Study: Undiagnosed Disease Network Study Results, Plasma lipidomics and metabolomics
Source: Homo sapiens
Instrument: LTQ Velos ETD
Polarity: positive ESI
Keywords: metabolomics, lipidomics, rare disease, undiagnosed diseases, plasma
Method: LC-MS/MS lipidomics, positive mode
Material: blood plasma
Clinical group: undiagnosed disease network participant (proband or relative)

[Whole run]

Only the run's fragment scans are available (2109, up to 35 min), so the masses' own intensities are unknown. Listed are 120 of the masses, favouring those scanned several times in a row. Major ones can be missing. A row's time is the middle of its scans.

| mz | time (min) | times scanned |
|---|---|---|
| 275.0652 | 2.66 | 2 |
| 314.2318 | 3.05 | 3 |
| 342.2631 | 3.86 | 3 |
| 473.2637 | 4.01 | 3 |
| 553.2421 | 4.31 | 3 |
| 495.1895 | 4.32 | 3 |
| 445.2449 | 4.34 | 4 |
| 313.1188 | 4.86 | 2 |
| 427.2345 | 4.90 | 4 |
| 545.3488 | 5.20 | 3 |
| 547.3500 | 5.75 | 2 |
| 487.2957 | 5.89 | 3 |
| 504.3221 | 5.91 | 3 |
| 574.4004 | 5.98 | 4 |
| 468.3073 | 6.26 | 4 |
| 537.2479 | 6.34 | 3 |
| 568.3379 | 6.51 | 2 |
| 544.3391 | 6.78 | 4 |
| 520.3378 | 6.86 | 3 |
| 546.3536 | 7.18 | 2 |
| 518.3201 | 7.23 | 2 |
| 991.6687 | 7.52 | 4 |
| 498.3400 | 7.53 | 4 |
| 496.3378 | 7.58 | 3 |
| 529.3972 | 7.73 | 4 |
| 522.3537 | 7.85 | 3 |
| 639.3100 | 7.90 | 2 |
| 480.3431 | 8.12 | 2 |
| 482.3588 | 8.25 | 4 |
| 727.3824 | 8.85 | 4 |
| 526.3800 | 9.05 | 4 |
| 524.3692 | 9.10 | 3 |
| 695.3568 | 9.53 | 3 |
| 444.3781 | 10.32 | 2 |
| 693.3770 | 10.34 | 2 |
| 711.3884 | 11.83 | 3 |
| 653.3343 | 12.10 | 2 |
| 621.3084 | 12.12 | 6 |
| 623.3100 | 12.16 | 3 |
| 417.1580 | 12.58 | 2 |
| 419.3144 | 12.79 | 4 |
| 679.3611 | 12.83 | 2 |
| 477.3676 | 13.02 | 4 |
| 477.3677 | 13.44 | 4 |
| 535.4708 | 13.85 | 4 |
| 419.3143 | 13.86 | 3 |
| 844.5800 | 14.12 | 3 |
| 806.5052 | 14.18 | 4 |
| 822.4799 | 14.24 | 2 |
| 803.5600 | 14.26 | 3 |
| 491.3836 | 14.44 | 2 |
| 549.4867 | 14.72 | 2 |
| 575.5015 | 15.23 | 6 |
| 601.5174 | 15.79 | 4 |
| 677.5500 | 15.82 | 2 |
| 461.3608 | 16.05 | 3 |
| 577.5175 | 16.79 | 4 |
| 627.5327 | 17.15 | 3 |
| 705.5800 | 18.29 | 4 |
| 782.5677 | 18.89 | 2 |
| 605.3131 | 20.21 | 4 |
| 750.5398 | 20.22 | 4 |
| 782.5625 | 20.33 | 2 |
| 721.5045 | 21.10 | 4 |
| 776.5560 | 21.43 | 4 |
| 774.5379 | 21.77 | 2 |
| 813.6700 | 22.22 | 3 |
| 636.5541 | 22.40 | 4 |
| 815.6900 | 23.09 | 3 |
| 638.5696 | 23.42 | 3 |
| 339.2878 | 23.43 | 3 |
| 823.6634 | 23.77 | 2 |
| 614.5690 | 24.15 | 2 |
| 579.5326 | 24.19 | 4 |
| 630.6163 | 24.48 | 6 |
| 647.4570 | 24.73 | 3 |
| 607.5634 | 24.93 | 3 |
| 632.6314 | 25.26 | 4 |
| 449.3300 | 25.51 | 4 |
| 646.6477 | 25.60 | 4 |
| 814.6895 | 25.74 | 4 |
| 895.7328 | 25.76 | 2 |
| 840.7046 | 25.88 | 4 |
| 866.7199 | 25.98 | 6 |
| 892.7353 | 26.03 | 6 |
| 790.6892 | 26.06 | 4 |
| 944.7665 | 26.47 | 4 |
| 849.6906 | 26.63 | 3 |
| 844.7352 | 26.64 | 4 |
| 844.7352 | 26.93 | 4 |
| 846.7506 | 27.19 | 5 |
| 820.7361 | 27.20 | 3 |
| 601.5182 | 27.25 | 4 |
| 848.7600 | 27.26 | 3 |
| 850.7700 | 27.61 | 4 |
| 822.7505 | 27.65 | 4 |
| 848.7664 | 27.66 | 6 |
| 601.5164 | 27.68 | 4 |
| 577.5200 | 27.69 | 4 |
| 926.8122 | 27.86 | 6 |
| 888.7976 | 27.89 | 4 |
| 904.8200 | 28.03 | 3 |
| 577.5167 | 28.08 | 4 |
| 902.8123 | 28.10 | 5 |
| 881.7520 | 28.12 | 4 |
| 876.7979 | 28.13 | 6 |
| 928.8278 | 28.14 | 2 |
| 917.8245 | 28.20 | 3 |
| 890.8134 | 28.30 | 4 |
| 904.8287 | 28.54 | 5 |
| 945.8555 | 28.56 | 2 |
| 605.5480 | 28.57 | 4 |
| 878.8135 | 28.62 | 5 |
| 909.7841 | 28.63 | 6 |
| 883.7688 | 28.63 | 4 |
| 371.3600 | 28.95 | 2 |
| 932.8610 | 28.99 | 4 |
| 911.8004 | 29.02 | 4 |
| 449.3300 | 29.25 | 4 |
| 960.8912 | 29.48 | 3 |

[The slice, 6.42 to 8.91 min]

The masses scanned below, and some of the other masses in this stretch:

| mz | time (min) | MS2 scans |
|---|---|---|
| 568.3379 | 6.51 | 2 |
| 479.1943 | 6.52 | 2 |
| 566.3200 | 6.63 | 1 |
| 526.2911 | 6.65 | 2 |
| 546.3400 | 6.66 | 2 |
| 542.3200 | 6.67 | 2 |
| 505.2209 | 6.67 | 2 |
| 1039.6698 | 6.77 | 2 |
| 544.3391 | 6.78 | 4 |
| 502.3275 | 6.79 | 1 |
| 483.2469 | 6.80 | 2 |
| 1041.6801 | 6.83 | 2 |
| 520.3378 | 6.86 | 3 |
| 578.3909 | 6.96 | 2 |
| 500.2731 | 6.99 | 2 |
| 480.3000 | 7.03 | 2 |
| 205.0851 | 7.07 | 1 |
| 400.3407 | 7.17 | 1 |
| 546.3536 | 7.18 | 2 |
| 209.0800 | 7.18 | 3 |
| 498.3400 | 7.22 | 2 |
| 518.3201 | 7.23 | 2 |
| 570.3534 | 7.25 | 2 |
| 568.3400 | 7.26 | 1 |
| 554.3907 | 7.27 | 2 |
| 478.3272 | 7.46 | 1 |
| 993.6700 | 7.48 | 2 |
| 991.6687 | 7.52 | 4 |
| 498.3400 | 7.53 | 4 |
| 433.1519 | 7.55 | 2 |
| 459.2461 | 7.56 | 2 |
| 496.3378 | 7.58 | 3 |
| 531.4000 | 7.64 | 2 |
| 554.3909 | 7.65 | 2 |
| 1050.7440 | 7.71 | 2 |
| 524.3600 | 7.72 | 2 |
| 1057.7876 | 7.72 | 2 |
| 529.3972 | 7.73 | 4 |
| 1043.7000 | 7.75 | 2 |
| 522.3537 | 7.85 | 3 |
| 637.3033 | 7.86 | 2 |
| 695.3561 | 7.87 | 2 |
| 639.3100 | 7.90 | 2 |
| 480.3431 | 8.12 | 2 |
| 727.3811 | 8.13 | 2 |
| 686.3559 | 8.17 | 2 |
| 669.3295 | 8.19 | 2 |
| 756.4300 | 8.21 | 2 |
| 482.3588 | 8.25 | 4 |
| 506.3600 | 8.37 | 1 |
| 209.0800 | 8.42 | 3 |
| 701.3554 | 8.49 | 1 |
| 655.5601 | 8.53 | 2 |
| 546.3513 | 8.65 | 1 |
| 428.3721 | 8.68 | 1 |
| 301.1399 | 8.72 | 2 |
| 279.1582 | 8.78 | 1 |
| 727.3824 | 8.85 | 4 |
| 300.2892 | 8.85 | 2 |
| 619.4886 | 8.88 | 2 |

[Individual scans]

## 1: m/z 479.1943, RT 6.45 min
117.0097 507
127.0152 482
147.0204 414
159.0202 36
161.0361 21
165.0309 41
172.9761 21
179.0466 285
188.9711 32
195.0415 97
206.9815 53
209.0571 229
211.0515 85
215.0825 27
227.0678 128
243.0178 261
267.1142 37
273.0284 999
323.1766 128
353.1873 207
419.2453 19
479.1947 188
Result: Ion C21H37O8P2+, likely [M+H]+ of C21H36O8P2; structure open. Confidence 0.81.
Structure candidates for C21H36O8P2 [M+H]+, most likely first:
  0.13 COP(=O)(OC)OCC1(CO)COP(Oc2ccc(C(C)(C)C)cc2C(C)(C)C)OC1 (in silico)
  0.87 none of these
Peaks:
  m/z 479.1947 precursor
  m/z 353.1873 C19H30O4P+
  m/z 323.1766 C18H28O3P+
  m/z 273.0284 C7H15O7P2+
  m/z 243.0178 C6H13O6P2+
  m/z 211.0515 C10H12O3P+
  m/z 209.0571 C7H14O5P+
  m/z 206.9815 C2H9O7P2+
  m/z 195.0415 C6H12O5P+
  m/z 179.0466 C6H12O4P+
  m/z 165.0309 C5H10O4P+
  m/z 147.0204 C5H8O3P+
  m/z 127.0152 C2H8O4P+

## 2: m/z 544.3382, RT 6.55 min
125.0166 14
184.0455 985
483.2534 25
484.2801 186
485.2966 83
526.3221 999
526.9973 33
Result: Best ion formula, uncertain: C28H51NO7P+. This scan alone may not settle the call.

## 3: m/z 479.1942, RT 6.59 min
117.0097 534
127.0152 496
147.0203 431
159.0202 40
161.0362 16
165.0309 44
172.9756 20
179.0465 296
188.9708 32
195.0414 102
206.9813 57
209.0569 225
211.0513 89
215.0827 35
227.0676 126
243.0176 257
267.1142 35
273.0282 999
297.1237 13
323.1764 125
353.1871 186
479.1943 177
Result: Ion C21H37O8P2+, likely [M+H]+ of C21H36O8P2; structure open. Confidence 0.81.
Structure candidates for C21H36O8P2 [M+H]+, most likely first:
  0.13 COP(=O)(OC)OCC1(CO)COP(Oc2ccc(C(C)(C)C)cc2C(C)(C)C)OC1 (in silico)
  0.87 none of these
Peaks:
  m/z 479.1943 precursor
  m/z 353.1871 C19H30O4P+
  m/z 323.1764 C18H28O3P+
  m/z 273.0282 C7H15O7P2+
  m/z 243.0176 C6H13O6P2+
  m/z 211.0513 C10H12O3P+
  m/z 209.0569 C7H14O5P+
  m/z 206.9813 C2H9O7P2+
  m/z 195.0414 C6H12O5P+
  m/z 179.0465 C6H12O4P+
  m/z 165.0309 C5H10O4P+
  m/z 159.0202 C6H8O3P+
  m/z 147.0203 C5H8O3P+
  m/z 127.0152 C2H8O4P+

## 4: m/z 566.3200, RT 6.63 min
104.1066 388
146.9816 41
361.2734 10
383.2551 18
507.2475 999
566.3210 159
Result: Likely the lipid LPC 20:4 (C28H50NO7P, [M+Na]+). Confidence 0.89.
Peaks:
  m/z 566.3210 precursor
  m/z 507.2475 C25H41NaO7P+
  m/z 146.9816 C2H5NaO4P+
  m/z 104.1066 C5H14NO+

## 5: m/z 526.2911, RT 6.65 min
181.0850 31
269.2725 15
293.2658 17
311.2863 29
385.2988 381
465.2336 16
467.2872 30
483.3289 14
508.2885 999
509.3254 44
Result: Best ion formula, uncertain: C30H36N7O2+. This scan alone may not settle the call. Much of the strong signal is not assigned to this ion.

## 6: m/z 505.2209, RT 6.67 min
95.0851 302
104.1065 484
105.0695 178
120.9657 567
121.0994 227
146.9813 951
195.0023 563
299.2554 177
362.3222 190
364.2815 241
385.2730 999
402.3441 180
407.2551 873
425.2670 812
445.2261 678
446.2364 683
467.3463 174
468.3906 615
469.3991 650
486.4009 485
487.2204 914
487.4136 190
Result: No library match. No confident formula. Low-mass fragments fit 105.0695 C8H9+, 104.1065 C5H14NO+, 95.0851 C7H11+.

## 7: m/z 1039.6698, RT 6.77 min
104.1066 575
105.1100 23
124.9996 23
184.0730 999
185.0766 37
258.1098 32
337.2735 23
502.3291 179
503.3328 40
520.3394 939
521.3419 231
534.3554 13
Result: Best ion formula, uncertain: C52H101N2O14P2+. Confidence 0.84.
Peaks:
  m/z 184.0730 C5H15NO4P+
  m/z 104.1066 C5H14NO+

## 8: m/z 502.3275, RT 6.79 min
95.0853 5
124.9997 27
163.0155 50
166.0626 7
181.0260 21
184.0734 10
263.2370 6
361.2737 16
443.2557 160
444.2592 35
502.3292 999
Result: Best ion formula, uncertain: C26H49NO6P+. Confidence 0.88.
Peaks:
  m/z 502.3292 precursor
  m/z 443.2557 C23H40O6P+
  m/z 361.2737 C23H37O3+
  m/z 184.0734 C5H15NO4P+
  m/z 181.0260 C5H10O5P+
  m/z 166.0626 C5H13NO3P+
  m/z 163.0155 C5H8O4P+
  m/z 124.9997 C2H6O4P+

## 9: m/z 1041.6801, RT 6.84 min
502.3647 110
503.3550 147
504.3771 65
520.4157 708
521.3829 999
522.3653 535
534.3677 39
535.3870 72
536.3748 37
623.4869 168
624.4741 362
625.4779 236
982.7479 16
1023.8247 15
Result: Best ion formula, uncertain: C52H101N2O14P2+. What was isolated is the M+2 isotope of that ion.

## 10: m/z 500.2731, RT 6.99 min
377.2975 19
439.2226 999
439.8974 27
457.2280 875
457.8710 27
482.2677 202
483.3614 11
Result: Composition C23H44NNaO7P+; not identified further. This scan alone may not settle the call.

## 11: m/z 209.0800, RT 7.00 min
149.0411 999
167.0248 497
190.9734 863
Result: Best ion formula, uncertain: C11H13O4+. Much of the strong signal is not assigned to this ion.

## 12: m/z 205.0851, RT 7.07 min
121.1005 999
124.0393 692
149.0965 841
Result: Best ion formula, uncertain: C12H13O3+. Confidence 0.89.
Structure candidates for C12H12O3 [M+H]+, most likely first:
  0.12 3-but-3-en-1-ynyl-4,4-dimethoxycyclohexa-2,5-dien-1-one, C=CC#CC1=CC(=O)C=CC1(OC)OC
  0.08 Cc1c2c(c(C=O)c3c1OCC3)OCC2
  0.04 5-ethyl-5-methylcyclohepta[c]furan-1,3-dione, CCC1(C)C=CC=C2C(=O)OC(=O)C2=C1
  0.04 benzyl 2-prop-2-ynoxyacetate, C#CCOCC(=O)OCc1ccccc1
  0.72 none of these
Peaks:
  m/z 149.0965 C10H13O+
  m/z 121.1005 C9H13+

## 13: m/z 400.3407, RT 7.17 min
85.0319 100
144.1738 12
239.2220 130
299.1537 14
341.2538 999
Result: Composition C23H46NO4+; not identified further.

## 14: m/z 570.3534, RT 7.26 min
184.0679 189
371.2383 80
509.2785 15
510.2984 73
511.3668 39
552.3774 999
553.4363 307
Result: Composition C30H53NO7P+; not identified further. This scan alone may not settle the call. Much of the strong signal is not assigned to this ion.

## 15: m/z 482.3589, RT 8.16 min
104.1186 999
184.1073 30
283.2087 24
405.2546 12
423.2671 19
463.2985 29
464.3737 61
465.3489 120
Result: Composition C24H53NO6P+; not identified further. This scan alone may not settle the call. Much of the strong signal is not assigned to this ion.

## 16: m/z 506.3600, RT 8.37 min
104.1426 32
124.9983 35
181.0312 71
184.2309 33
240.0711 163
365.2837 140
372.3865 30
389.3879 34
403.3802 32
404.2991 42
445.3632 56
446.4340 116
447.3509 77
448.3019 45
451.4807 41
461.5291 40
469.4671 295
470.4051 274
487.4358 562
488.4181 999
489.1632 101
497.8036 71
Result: Best ion formula, uncertain: C26H53NO6P+. This scan alone may not settle the call. Much of the strong signal is not assigned to this ion.

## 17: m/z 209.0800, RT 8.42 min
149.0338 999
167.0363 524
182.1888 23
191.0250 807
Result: Reads as calcium adduct ion (CaC5H17N2O4+). This scan alone may not settle the call. Confidence 0.73.

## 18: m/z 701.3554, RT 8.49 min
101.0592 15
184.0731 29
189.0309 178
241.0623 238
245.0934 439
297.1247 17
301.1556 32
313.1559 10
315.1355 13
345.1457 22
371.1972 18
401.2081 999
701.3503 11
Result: Best ion formula, uncertain: C35H59O10P2+. Confidence 0.75.
Peaks:
  m/z 701.3503 precursor
  m/z 401.2081 C20H34O6P+
  m/z 245.0934 C11H18O4P+
  m/z 241.0623 C11H14O4P+
  m/z 189.0309 C7H10O4P+

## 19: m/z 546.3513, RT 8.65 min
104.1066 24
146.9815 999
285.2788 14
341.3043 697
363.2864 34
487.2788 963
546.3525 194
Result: Likely the lipid LPC 18:0 (C26H54NO7P, [M+Na]+). Confidence 0.74.
Peaks:
  m/z 546.3525 precursor
  m/z 487.2788 C23H45NaO7P+
  m/z 341.3043 C21H41O3+
  m/z 146.9815 C2H5NaO4P+

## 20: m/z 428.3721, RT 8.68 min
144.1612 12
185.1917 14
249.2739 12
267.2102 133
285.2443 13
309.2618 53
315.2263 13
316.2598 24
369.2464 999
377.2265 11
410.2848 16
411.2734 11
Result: Best ion formula, uncertain: C25H50NO4+. Much of the strong signal is not assigned to this ion.

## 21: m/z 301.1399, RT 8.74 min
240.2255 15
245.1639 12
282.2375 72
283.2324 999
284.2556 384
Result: Composition C16H22NaO4+; not identified further. This ion alone may not settle the call. Much of the strong signal is not assigned to this ion.

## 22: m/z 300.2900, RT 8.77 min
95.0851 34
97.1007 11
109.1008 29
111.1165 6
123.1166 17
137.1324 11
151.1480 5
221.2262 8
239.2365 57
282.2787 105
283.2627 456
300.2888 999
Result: [M+H]+ of C18H37NO2; probably Palmitoylethanolamide, CCCCCCCCCCCCCCCC(=O)NCCO or a near isomer. Confidence 0.74.
Peaks:
  m/z 300.2888 precursor
  m/z 283.2627 C18H35O2+
  m/z 282.2787 C18H36NO+
  m/z 239.2365 C16H31O+
  m/z 109.1008 C8H13+
  m/z 95.0851 C7H11+

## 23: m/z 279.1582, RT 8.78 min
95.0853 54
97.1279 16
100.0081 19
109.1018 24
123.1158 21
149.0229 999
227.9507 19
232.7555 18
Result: [M+H]+ of C16H22O4; a weak lead is Dibutyl phthalate, CCCCOC(=O)c1ccccc1C(=O)OCCCC or something close to it. Confidence 0.52.
Peaks:
  m/z 149.0229 C8H5O3+
  m/z 95.0853 C7H11+

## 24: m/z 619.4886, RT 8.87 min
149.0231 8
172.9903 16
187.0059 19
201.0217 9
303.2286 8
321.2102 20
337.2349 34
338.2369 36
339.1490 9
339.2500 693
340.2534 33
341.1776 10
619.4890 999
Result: Best ion formula, uncertain: C36H68NaO6+. Confidence 0.61.
Peaks:
  m/z 619.4890 precursor
  m/z 339.2500 C18H36NaO4+
  m/z 337.2349 C18H34NaO4+

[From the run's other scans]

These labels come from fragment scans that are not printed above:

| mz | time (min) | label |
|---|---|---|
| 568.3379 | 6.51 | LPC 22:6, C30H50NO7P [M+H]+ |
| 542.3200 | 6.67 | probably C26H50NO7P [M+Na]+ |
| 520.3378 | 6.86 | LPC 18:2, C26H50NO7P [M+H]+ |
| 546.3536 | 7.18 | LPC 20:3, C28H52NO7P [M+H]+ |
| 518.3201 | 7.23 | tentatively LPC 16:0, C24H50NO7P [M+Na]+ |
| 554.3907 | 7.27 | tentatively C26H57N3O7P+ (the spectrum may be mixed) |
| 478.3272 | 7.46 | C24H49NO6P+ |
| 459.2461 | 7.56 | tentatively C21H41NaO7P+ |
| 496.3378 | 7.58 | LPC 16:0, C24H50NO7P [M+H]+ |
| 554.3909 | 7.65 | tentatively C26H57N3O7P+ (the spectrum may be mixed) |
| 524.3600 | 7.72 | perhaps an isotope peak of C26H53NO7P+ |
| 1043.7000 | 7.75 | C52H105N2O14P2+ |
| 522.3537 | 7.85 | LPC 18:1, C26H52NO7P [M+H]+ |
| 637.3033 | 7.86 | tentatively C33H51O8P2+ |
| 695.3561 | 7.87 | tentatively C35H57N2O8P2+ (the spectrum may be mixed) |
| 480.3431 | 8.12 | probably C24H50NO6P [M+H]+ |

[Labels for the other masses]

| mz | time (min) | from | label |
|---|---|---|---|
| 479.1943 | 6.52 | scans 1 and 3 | probably C21H36O8P2 [M+H]+ |
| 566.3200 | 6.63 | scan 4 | likely LPC 20:4, C28H50NO7P [M+Na]+ |
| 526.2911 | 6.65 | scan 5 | tentatively C30H36N7O2+ (the spectrum may be mixed) |
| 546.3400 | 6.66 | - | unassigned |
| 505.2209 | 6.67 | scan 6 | unassigned |
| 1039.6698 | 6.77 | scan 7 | tentatively C52H101N2O14P2+ |
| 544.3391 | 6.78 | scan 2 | tentatively C28H51NO7P+ |
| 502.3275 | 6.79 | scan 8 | tentatively C26H49NO6P+ |
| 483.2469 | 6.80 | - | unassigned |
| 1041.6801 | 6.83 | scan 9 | perhaps an isotope peak of C52H101N2O14P2+ |
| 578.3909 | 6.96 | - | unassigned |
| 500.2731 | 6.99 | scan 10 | probably C23H44NNaO7P+ |
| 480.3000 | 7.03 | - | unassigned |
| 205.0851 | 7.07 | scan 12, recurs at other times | tentatively C12H13O3+ (perhaps background, or a peak's tail) |
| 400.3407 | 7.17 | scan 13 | probably C23H46NO4+ |
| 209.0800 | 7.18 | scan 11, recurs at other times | tentatively C11H13O4+ (the spectrum may be mixed) (perhaps background, or a peak's tail) |
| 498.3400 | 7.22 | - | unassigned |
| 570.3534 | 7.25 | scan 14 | probably C30H53NO7P+ (the spectrum may be mixed) |
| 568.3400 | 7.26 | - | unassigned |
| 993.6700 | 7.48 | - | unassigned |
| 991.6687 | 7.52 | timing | probably [2M+H]+ of the molecule that gives 496.3378 (LPC 16:0) |
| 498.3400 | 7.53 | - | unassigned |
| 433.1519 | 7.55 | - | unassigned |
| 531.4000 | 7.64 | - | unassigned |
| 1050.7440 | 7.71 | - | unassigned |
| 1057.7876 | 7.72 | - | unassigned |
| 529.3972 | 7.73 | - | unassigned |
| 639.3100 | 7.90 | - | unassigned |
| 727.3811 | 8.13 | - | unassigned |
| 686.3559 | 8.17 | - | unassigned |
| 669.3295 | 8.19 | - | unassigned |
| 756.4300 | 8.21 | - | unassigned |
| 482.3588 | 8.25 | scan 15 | probably C24H53NO6P+ (the spectrum may be mixed) |
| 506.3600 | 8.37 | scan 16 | tentatively C26H53NO6P+ (the spectrum may be mixed) |
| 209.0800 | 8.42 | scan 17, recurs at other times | probably a calcium adduct ion (perhaps background, or a peak's tail) |
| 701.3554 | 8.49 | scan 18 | tentatively C35H59O10P2+ |
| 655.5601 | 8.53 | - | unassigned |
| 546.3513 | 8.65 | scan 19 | likely LPC 18:0, C26H54NO7P [M+Na]+ |
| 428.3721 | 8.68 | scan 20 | tentatively C25H50NO4+ (the spectrum may be mixed) |
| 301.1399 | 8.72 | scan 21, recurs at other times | probably C16H22NaO4+ (the spectrum may be mixed) (perhaps background, or a peak's tail) |
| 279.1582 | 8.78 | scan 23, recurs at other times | tentatively Dibutyl phthalate or an isomer, C16H22O4 [M+H]+, usually a lab contaminant (perhaps background, or a peak's tail) |
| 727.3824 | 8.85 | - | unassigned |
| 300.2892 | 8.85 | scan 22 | likely Palmitoylethanolamide or an isomer, C18H37NO2 [M+H]+ |
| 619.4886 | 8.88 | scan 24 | tentatively C36H68NaO6+ |

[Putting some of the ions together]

- At 7.58 min, 2 masses probably come from one molecule, LPC 16:0 (C24H50NO7P): 496.3378 [M+H]+ and 991.6687 [2M+H]+.